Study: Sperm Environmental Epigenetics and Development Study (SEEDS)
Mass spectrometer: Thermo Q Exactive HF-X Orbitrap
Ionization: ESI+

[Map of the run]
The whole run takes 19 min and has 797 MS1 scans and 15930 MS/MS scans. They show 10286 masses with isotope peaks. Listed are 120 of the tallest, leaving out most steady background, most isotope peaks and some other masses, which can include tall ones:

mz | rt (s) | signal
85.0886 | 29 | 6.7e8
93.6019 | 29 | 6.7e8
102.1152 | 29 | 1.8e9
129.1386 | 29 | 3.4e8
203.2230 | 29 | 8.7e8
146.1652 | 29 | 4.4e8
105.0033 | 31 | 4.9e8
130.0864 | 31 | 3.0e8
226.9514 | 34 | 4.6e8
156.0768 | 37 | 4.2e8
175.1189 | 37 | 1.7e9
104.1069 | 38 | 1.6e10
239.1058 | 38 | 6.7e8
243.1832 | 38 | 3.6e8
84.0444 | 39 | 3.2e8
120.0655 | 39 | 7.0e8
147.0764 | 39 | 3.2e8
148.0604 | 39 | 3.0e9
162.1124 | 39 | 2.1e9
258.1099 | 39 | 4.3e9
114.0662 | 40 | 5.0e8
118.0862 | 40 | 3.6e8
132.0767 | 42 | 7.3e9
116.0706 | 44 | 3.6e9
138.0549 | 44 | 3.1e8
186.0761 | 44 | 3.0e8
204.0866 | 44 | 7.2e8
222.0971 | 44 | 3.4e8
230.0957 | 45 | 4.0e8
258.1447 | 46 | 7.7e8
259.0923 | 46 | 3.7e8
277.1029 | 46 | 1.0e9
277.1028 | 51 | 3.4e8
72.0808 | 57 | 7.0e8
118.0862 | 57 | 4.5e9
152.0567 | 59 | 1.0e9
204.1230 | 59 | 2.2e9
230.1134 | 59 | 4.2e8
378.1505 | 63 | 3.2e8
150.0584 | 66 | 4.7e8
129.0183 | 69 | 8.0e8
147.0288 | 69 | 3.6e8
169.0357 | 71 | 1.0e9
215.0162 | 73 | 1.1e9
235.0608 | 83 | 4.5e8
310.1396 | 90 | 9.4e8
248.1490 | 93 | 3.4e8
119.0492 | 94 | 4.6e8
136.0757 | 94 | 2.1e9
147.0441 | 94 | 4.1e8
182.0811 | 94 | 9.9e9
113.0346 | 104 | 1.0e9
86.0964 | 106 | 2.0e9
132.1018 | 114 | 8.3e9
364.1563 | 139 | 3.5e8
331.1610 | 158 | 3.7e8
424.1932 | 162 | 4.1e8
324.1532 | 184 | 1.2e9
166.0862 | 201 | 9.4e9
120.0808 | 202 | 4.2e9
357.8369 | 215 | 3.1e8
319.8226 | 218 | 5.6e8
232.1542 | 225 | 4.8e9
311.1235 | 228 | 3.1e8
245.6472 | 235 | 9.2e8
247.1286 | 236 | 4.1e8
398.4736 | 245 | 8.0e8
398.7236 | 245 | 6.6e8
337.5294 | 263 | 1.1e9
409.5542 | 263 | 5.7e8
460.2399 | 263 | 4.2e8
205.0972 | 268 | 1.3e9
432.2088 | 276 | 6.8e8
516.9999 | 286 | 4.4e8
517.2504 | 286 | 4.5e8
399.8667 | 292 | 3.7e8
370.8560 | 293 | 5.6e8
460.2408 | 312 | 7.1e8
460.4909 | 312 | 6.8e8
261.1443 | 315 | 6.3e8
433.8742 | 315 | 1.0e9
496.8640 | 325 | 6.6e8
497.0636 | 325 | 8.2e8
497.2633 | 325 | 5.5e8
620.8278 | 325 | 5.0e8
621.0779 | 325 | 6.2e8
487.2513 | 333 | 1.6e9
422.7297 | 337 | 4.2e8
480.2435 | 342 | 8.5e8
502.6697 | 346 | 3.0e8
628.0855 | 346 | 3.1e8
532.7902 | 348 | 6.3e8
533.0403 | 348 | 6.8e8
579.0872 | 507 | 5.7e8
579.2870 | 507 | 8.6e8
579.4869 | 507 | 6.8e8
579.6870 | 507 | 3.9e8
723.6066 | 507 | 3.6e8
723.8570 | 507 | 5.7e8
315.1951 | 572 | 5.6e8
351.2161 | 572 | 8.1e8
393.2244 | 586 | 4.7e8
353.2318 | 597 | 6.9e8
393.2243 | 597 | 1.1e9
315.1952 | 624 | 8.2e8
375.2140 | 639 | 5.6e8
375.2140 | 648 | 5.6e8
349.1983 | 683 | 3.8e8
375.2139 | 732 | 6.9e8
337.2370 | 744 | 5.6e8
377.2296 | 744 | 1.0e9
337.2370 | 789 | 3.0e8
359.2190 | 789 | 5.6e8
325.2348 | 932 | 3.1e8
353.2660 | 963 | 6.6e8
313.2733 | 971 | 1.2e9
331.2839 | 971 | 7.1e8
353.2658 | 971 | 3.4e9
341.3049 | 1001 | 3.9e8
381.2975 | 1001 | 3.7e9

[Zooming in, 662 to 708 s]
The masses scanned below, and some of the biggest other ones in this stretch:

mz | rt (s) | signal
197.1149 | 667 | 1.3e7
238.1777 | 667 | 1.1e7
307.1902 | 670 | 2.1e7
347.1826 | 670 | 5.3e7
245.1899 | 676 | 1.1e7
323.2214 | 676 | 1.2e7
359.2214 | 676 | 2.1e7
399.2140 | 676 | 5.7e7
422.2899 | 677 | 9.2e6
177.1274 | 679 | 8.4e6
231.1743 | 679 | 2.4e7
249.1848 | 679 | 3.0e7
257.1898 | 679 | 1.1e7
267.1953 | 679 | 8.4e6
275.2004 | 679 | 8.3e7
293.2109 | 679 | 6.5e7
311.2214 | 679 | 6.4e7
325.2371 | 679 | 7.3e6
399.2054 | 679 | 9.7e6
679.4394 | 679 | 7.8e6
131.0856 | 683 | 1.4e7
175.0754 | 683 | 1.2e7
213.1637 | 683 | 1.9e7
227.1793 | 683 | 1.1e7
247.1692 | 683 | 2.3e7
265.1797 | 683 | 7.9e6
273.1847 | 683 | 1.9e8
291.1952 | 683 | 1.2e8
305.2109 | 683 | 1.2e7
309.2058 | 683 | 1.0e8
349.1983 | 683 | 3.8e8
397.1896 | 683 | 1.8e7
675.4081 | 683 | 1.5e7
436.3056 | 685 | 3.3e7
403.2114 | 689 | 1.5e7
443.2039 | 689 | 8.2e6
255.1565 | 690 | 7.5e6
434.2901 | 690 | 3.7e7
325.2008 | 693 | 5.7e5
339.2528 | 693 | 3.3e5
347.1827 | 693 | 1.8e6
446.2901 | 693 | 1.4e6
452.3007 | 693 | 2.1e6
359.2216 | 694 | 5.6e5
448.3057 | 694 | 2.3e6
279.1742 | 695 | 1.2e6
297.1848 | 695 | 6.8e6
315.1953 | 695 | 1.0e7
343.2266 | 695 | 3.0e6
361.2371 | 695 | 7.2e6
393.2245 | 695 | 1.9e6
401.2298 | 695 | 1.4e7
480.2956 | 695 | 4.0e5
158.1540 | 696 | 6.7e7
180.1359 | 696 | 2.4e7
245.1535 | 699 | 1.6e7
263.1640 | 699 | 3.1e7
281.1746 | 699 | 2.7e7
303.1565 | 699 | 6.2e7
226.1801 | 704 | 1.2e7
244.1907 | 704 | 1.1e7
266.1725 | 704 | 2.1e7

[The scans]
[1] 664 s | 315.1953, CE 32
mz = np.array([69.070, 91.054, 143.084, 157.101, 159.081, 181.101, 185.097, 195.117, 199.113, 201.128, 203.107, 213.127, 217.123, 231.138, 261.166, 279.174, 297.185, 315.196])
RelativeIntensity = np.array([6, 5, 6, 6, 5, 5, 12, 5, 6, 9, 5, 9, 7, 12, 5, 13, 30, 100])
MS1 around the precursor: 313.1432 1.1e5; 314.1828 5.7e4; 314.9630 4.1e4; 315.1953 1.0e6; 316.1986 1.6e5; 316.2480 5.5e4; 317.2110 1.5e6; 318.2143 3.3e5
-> The ion is C20H27O3+. Confidence 1.00.
Peak formulas, by exact mass: 315.196 C20H27O3+ precursor; 297.185 C20H25O2+ loss of H2O; 279.174 C20H23O+ loss of 2 H2O; 231.138 C15H19O2+ loss of C5H8O; 217.123 C14H17O2+ loss of C6H10O; 213.127 C15H17O+; 203.107 C13H15O2+; 201.128 C14H17O+; 199.113 C14H15O+; 195.117 C15H15+; 185.097 C13H13O+; 181.101 C14H13+; 159.081 C11H11O+; 157.101 C12H13+; 91.054 C7H7+; 69.070 C5H9+

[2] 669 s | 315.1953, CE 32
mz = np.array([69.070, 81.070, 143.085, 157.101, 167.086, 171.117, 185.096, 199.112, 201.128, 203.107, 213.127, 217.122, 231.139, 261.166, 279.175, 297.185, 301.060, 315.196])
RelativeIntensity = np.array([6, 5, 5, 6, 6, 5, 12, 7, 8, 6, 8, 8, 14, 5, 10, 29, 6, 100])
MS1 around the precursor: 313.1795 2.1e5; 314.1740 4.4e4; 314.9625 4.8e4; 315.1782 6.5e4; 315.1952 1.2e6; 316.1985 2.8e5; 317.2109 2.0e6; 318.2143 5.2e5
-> The ion is C20H27O3+. Confidence 1.00.
Peak formulas, by exact mass: 315.196 C20H27O3+ precursor; 297.185 C20H25O2+ loss of H2O; 279.175 C20H23O+ loss of 2 H2O; 231.139 C15H19O2+ loss of C5H8O; 217.122 C14H17O2+ loss of C6H10O; 213.127 C15H17O+; 203.107 C13H15O2+; 201.128 C14H17O+; 199.112 C14H15O+; 185.096 C13H13O+; 171.117 C13H15+; 167.086 C13H11+; 157.101 C12H13+; 143.085 C11H11+; 81.070 C6H9+; 69.070 C5H9+

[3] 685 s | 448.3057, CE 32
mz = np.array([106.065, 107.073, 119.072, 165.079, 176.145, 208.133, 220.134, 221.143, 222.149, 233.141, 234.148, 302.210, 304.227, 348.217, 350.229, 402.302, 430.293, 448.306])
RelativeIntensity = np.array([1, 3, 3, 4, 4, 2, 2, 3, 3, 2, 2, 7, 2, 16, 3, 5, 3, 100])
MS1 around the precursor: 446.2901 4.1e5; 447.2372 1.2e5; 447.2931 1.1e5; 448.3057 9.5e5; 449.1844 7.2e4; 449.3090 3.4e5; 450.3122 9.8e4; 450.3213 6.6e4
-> The ion is C26H42NO5+. Confidence 0.97.
Peak formulas, by exact mass: 448.306 C26H42NO5+ precursor; 402.302 C25H40NO3+ loss of CH2O2; 348.217 C20H30NO4+; 304.227 C19H30NO2+; 222.149 C13H20NO2+; 220.134 C13H18NO2+; 208.133 C12H18NO2+; 165.079 C9H11NO2+•; 119.072 C8H9N+•; 107.073 C7H9N+•; 106.065 C7H8N+

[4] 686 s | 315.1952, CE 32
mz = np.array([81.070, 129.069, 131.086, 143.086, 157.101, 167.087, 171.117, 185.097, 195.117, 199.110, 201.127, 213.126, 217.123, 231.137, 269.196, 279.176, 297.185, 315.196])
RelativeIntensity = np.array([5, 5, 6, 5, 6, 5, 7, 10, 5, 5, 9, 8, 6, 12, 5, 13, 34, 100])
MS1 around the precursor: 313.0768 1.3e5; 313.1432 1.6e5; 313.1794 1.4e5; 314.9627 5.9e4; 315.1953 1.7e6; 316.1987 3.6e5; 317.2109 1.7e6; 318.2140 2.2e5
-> The ion is C20H27O3+. Confidence 1.00.
Peak formulas, by exact mass: 315.196 C20H27O3+ precursor; 297.185 C20H25O2+ loss of H2O; 231.137 C15H19O2+ loss of C5H8O; 217.123 C14H17O2+ loss of C6H10O; 201.127 C14H17O+; 195.117 C15H15+; 185.097 C13H13O+; 171.117 C13H15+; 167.087 C13H11+; 157.101 C12H13+; 143.086 C11H11+; 131.086 C10H11+; 129.069 C10H9+; 81.070 C6H9+
Possible structures for C20H28O4 [M+H-H2O]+ (probability): PGB3 (LMFA03010141), CCC=CCC(O)C=CC1=C(CC=CCCCC(=O)O)C(=O)CC1, p=15%; something else, p=85%

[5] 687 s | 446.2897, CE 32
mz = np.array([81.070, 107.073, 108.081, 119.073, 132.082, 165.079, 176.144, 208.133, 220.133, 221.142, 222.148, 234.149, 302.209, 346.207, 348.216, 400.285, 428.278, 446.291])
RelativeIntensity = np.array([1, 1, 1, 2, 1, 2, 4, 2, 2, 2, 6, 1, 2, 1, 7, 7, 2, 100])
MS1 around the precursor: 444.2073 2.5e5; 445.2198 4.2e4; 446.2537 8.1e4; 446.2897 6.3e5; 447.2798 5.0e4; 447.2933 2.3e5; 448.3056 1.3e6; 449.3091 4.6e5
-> The ion is C26H40NO5+. Confidence 0.96.
Peak formulas, by exact mass: 446.291 C26H40NO5+ precursor; 400.285 C25H38NO3+ loss of CH2O2; 348.216 C20H30NO4+ loss of C6H10O; 234.149 C14H20NO2+; 222.148 C13H20NO2+; 221.142 C13H19NO2+•; 220.133 C13H18NO2+; 208.133 C12H18NO2+; 176.144 C12H18N+; 165.079 C9H11NO2+•; 132.082 C9H10N+; 119.073 C8H9N+•; 108.081 C7H10N+; 107.073 C7H9N+•; 81.070 C6H9+

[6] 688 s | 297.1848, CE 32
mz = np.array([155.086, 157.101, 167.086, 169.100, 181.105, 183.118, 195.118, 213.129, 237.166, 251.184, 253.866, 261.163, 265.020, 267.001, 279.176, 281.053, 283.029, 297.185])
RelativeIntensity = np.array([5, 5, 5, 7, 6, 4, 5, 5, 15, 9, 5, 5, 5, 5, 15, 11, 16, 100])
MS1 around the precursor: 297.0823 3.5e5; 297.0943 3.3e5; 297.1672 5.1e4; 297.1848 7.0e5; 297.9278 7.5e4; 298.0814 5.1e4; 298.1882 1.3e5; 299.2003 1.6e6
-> The ion is C20H25O2+. A better scan would help confirm this. The spectrum may be mixed.

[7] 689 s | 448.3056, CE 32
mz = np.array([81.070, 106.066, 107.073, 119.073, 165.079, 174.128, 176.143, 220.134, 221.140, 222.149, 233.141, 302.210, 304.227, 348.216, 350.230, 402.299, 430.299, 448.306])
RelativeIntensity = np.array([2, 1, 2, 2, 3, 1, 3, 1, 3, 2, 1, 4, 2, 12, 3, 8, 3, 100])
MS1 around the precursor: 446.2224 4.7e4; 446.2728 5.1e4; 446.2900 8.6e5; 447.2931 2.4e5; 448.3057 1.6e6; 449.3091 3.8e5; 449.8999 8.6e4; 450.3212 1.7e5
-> The ion is C26H42NO5+. Confidence 0.97.
Peak formulas, by exact mass: 448.306 C26H42NO5+ precursor; 402.299 C25H40NO3+ loss of CH2O2; 348.216 C20H30NO4+; 304.227 C19H30NO2+; 233.141 C14H19NO2+•; 222.149 C13H20NO2+; 220.134 C13H18NO2+; 176.143 C12H18N+; 174.128 C12H16N+; 165.079 C9H11NO2+•; 119.073 C8H9N+•; 107.073 C7H9N+•; 106.066 C7H8N+; 81.070 C6H9+

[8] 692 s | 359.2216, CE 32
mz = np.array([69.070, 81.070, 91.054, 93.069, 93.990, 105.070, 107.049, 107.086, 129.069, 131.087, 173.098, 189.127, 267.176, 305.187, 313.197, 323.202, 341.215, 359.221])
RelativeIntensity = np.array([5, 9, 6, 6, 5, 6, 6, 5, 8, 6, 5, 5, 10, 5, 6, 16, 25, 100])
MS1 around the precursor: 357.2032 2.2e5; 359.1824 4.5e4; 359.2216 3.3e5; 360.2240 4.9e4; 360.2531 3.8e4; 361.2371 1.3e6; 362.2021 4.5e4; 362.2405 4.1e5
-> The ion is C22H31O4+.

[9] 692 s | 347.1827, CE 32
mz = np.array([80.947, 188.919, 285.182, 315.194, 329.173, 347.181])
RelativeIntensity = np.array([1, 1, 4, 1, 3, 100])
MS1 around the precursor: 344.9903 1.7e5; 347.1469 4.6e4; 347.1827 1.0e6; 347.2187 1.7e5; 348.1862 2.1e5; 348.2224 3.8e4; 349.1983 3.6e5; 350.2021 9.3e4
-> Tentative composition C18H28NaO5+. Confidence 0.89.
Peak formulas, by exact mass: 347.181 C18H28NaO5+ precursor; 329.173 C18H26NaO4+ loss of H2O; 285.182 C17H26NaO2+ loss of CH2O3
Possible structures for C18H28O5 [M+Na]+ (probability): CC1C=CC2=CCCC(O)C2C1CCC(O)CC(O)CC(=O)O, p=37%; CCC1C(=O)CC(O)C1C=CC(O)CC=CCCCCC(=O)O, p=4%; 2,3-dinor-prostaglandin E2, CCCCCC(O)C=CC1C(O)CC(=O)C1CC=CCC(=O)O, p=4%; something else, p=55%

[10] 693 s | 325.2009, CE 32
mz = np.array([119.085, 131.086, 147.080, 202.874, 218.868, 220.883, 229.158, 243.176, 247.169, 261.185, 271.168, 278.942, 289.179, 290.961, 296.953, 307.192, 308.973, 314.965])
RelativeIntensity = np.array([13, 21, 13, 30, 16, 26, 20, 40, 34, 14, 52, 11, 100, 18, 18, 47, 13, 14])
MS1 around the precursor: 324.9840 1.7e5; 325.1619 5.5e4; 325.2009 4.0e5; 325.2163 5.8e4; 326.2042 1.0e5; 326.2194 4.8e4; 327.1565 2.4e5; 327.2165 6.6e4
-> The ion is C18H29O5+.

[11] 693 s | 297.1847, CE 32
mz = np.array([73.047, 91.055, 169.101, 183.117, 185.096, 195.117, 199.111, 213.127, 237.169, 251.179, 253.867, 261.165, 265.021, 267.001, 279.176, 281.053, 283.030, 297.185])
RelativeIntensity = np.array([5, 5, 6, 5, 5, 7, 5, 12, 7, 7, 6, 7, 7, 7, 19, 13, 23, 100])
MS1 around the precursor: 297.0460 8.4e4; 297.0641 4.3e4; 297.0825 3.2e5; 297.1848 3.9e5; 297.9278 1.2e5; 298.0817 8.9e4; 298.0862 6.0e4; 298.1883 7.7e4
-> The ion is C20H25O2+. The spectrum may be mixed.

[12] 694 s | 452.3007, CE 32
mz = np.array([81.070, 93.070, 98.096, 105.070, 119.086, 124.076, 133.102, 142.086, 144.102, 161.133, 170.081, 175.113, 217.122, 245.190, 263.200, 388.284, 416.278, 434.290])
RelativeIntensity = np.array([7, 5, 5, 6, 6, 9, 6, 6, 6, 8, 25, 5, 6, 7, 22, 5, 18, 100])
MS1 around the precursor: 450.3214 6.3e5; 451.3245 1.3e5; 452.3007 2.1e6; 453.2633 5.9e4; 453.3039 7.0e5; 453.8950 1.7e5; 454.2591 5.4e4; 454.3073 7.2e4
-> The ion is C25H42NO6+. Confidence 0.99.
Peak formulas, by exact mass: 434.290 C25H40NO5+ loss of H2O; 388.284 C24H38NO3+ loss of CH2O2 + H2O; 263.200 C17H27O2+; 245.190 C17H25O+; 217.122 C14H17O2+; 175.113 C12H15O+; 170.081 C8H12NO3+; 161.133 C12H17+; 144.102 C7H14NO2+; 142.086 C7H12NO2+; 133.102 C10H13+; 124.076 C7H10NO+; 119.086 C9H11+; 105.070 C8H9+; 98.096 C6H12N+; 93.070 C7H9+; 81.070 C6H9+

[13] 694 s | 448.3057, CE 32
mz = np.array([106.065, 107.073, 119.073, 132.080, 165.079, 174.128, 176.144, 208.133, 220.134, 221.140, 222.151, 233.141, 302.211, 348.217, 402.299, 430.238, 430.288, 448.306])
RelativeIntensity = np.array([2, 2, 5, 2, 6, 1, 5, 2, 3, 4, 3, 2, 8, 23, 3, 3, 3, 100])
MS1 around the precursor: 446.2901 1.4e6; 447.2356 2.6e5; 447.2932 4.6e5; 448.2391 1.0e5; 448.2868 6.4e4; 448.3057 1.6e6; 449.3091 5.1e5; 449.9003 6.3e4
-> The ion is C26H42NO5+. Confidence 0.97.
Peak formulas, by exact mass: 448.306 C26H42NO5+ precursor; 402.299 C25H40NO3+ loss of CH2O2; 348.217 C20H30NO4+; 302.211 C19H28NO2+; 233.141 C14H19NO2+•; 220.134 C13H18NO2+; 208.133 C12H18NO2+; 176.144 C12H18N+; 174.128 C12H16N+; 165.079 C9H11NO2+•; 132.080 C9H10N+; 119.073 C8H9N+•; 107.073 C7H9N+•; 106.065 C7H8N+

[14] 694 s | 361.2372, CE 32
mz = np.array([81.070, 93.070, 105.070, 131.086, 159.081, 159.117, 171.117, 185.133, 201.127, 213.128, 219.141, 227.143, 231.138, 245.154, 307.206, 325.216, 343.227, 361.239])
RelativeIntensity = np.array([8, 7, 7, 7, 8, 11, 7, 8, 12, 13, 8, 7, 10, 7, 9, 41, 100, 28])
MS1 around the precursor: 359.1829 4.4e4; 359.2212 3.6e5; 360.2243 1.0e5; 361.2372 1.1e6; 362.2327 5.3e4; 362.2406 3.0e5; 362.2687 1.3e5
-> The ion is C22H33O4+. Confidence 1.00.
Peak formulas, by exact mass: 361.239 C22H33O4+ precursor; 343.227 C22H31O3+ loss of H2O; 325.216 C22H29O2+ loss of 2 H2O; 307.206 C22H27O+ loss of 3 H2O; 245.154 C16H21O2+; 231.138 C15H19O2+; 227.143 C16H19O+; 213.128 C15H17O+; 201.127 C14H17O+; 185.133 C14H17+; 171.117 C13H15+; 159.117 C12H15+; 159.081 C11H11O+; 131.086 C10H11+; 105.070 C8H9+; 93.070 C7H9+; 81.070 C6H9+

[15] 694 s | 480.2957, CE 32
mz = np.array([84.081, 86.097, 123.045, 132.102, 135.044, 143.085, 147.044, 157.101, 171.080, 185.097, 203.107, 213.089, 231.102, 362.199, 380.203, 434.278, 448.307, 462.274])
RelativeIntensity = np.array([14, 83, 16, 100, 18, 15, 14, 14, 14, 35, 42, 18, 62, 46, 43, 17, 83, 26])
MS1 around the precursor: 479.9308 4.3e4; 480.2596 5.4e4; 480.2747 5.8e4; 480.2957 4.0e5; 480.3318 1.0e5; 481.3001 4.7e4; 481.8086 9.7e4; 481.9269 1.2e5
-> Fragments with one fitting formula: 157.101 C12H13+, 143.085 C11H11+, 132.102 C6H14NO2+, 123.045 C7H7O2+, 86.097 C5H12N+, 84.081 C5H10N+. Commonly read as 86.097 (leucine or isoleucine immonium), though other structures fit.

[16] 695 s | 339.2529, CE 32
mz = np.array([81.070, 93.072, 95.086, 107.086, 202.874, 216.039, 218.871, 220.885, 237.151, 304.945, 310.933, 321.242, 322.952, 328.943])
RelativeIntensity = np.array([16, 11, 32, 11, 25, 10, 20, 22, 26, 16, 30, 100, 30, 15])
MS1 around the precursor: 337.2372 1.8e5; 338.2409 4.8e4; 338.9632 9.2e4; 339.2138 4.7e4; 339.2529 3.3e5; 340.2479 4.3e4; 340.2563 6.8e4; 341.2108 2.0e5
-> Tentative composition C20H35O4+. This ion alone may not settle the call.

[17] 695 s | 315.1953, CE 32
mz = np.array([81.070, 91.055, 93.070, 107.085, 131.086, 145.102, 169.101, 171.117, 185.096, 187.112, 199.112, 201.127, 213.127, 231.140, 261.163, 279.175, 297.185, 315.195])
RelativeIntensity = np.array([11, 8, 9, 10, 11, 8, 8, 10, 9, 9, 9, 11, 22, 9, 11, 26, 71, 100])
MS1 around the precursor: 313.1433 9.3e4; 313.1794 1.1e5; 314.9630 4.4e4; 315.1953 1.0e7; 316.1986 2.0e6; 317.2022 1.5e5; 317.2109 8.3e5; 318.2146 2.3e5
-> The ion is C20H27O3+. Confidence 1.00.
Peak formulas, by exact mass: 315.195 C20H27O3+ precursor; 297.185 C20H25O2+ loss of H2O; 279.175 C20H23O+ loss of 2 H2O; 261.163 C20H21+ loss of 3 H2O; 213.127 C15H17O+; 201.127 C14H17O+; 199.112 C14H15O+; 187.112 C13H15O+; 185.096 C13H13O+; 171.117 C13H15+; 169.101 C13H13+; 145.102 C11H13+; 131.086 C10H11+; 107.085 C8H11+; 93.070 C7H9+; 91.055 C7H7+; 81.070 C6H9+

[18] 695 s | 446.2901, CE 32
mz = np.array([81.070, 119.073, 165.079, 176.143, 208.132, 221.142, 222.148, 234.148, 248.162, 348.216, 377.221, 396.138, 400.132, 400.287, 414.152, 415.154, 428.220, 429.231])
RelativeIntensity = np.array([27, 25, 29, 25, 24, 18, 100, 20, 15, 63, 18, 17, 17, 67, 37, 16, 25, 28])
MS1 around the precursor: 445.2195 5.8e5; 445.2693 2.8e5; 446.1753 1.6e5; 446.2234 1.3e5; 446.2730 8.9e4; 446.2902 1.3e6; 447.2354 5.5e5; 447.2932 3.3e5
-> Fragments with one fitting formula: 81.070 C6H9+.

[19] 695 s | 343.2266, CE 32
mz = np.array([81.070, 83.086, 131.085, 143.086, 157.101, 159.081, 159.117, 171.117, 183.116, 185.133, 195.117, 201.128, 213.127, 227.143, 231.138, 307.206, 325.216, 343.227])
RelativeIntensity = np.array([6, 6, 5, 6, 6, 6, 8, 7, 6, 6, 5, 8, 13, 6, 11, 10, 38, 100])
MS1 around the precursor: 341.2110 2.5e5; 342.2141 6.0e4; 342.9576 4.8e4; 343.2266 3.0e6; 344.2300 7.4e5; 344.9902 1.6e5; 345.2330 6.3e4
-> The ion is C22H31O3+. Confidence 1.00.
Peak formulas, by exact mass: 343.227 C22H31O3+ precursor; 325.216 C22H29O2+ loss of H2O; 307.206 C22H27O+ loss of 2 H2O; 231.138 C15H19O2+; 227.143 C16H19O+; 213.127 C15H17O+; 201.128 C14H17O+; 195.117 C15H15+; 185.133 C14H17+; 183.116 C14H15+; 171.117 C13H15+; 159.117 C12H15+; 159.081 C11H11O+; 157.101 C12H13+; 143.086 C11H11+; 131.085 C10H11+; 83.086 C6H11+; 81.070 C6H9+

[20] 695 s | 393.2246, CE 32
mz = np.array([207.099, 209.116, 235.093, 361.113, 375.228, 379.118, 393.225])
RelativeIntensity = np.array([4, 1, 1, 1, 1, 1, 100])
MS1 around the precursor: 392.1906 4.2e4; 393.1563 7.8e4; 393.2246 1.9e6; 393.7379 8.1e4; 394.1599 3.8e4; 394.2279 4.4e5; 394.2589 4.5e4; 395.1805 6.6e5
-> The ion is C20H34NaO6+. A better scan would help confirm this.

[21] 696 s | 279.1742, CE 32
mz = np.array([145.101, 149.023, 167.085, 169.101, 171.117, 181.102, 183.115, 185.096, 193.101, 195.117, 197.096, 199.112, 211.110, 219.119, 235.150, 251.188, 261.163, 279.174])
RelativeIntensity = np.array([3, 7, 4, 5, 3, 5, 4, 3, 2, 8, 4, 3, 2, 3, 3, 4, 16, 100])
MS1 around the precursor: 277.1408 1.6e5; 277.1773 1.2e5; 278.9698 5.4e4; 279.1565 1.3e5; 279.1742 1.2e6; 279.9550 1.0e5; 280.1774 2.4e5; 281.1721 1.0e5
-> Tentatively the lipid FA 20:8 (C20H24O2, [M+H-H2O]+). Confidence 0.53.
Peak formulas, by exact mass: 279.174 C20H23O+ precursor; 261.163 C20H21+ loss of H2O; 199.112 C14H15O+ loss of C6H8; 197.096 C14H13O+ loss of C6H10; 195.117 C15H15+ loss of C5H8O; 193.101 C15H13+ loss of C5H10O; 185.096 C13H13O+ loss of C7H10; 181.102 C14H13+ loss of C6H10O; 171.117 C13H15+; 169.101 C13H13+; 167.085 C13H11+; 145.101 C11H13+

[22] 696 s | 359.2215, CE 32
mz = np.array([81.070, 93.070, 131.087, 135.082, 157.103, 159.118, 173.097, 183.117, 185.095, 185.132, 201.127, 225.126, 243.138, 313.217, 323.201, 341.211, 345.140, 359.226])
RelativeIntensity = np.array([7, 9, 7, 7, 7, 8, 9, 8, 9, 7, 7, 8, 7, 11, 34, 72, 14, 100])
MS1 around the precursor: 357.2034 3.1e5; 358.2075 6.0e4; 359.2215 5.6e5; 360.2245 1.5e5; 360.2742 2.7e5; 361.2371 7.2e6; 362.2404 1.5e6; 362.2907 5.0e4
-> Neutral losses: H2O to 341.211, 2 H2O to 323.201, CH2O2 to 313.217. Fragments with one fitting formula: 93.070 C7H9+, 81.070 C6H9+.

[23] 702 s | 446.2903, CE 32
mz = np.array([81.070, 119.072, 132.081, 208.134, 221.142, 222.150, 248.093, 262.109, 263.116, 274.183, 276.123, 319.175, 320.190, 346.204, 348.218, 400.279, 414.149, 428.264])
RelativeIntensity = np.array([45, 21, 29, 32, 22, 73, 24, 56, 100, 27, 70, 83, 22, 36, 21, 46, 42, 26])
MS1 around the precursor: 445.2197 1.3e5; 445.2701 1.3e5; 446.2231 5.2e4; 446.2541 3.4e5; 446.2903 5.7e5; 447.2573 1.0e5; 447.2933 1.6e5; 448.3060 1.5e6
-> Tentative composition C26H40NO5+. A better scan would help confirm this.

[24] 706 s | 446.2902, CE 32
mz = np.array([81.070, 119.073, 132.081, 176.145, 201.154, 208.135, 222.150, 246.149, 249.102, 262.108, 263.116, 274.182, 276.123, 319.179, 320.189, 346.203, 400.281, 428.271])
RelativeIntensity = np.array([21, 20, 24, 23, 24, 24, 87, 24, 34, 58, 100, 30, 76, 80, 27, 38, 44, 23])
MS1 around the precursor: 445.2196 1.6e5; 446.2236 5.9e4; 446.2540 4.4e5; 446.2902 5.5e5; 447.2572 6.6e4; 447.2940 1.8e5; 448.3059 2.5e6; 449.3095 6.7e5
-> Tentative composition C26H40NO5+. A better scan would help confirm this. Confidence 0.79.
Peak formulas, by exact mass: 346.203 C20H28NO4+; 276.123 C15H18NO4+; 263.116 C14H17NO4+•; 262.108 C14H16NO4+; 246.149 C15H20NO2+; 222.150 C13H20NO2+; 132.081 C9H10N+; 119.073 C8H9N+•; 81.070 C6H9+

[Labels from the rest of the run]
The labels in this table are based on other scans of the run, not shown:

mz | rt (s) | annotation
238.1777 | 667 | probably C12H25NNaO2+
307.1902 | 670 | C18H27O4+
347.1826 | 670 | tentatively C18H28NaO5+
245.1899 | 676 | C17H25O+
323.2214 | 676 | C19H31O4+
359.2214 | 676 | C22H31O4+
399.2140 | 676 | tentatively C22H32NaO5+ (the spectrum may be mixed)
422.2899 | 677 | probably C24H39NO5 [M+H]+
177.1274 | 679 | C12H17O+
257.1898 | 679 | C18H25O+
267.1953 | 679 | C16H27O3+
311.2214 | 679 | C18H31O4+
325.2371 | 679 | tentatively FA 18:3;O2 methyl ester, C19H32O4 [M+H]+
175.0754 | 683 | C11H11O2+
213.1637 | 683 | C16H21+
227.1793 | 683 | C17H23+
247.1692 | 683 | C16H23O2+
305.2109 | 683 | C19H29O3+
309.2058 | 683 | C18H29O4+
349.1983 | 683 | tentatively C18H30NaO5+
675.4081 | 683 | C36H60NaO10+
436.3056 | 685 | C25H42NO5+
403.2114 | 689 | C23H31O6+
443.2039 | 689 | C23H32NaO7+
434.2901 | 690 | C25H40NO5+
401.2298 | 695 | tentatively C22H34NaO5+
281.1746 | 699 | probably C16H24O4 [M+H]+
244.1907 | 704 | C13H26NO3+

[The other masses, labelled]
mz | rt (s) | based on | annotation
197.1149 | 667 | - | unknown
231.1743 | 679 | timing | probably [M+H-2H2O]+ of the molecule that gives 267.1953 (C16H26O3)
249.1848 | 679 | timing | probably [M+H-H2O]+ of the molecule that gives 267.1953 (C16H26O3)
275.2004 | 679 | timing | probably [M+H-2H2O]+ of the molecule that gives 311.2214 (C18H30O4)
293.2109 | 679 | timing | probably [M+H-H2O]+ of the molecule that gives 311.2214 (C18H30O4)
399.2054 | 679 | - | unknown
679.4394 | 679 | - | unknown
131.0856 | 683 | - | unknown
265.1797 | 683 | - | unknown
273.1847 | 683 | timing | probably [M+H-2H2O]+ of the molecule that gives 309.2058 (C18H28O4)
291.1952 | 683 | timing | probably [M+H-H2O]+ of the molecule that gives 309.2058 (C18H28O4)
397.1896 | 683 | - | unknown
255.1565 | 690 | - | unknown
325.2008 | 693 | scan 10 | probably C18H29O5+
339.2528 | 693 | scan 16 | tentatively C20H35O4+
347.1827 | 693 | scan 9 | tentatively C18H28NaO5+
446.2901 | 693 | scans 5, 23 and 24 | C26H40NO5+
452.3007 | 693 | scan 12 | C25H42NO6+
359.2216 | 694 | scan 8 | probably C22H31O4+
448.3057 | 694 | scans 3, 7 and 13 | C26H42NO5+
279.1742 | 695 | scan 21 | tentatively FA 20:8, C20H24O2 [M+H-H2O]+
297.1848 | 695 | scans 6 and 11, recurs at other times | probably C20H25O2+ (the spectrum may be mixed) (perhaps background, or a peak's tail)
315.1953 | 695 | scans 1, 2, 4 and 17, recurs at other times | C20H27O3+ (perhaps background, or a peak's tail)
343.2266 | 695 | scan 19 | C22H31O3+
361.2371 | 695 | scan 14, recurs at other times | C22H33O4+ (perhaps background, or a peak's tail)
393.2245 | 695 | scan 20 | probably C20H34NaO6+
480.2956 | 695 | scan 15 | unknown
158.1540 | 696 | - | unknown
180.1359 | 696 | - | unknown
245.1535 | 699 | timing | probably [M+H-2H2O]+ of the molecule that gives 281.1746 (C16H24O4)
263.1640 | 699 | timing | probably [M+H-H2O]+ of the molecule that gives 281.1746 (C16H24O4)
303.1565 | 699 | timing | probably [M+Na]+ of the molecule that gives 281.1746 (C16H24O4)
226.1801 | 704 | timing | probably [M+H-H2O]+ of the molecule that gives 244.1907 (C13H25NO3)
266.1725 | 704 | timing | probably [M+Na]+ of the molecule that gives 244.1907 (C13H25NO3)

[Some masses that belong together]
- At 679 s, 3 masses probably come from one molecule, C18H30O4: 311.2214 [M+H]+, 293.2109 [M+H-H2O]+ and 275.2004 [M+H-2H2O]+.
- At 679 s, 3 masses probably come from one molecule, C16H26O3: 267.1953 [M+H]+, 249.1848 [M+H-H2O]+ and 231.1743 [M+H-2H2O]+.
- At 683 s, 3 masses probably come from one molecule, C18H28O4: 309.2058 [M+H]+, 291.1952 [M+H-H2O]+ and 273.1847 [M+H-2H2O]+.
- At 699 s, 4 masses probably come from one molecule, C16H24O4: 281.1746 [M+H]+, 303.1565 [M+Na]+, 263.1640 [M+H-H2O]+ and 245.1535 [M+H-2H2O]+.
- At 704 s, 3 masses probably come from one molecule, C13H25NO3: 244.1907 [M+H]+, 266.1725 [M+Na]+ and 226.1801 [M+H-H2O]+.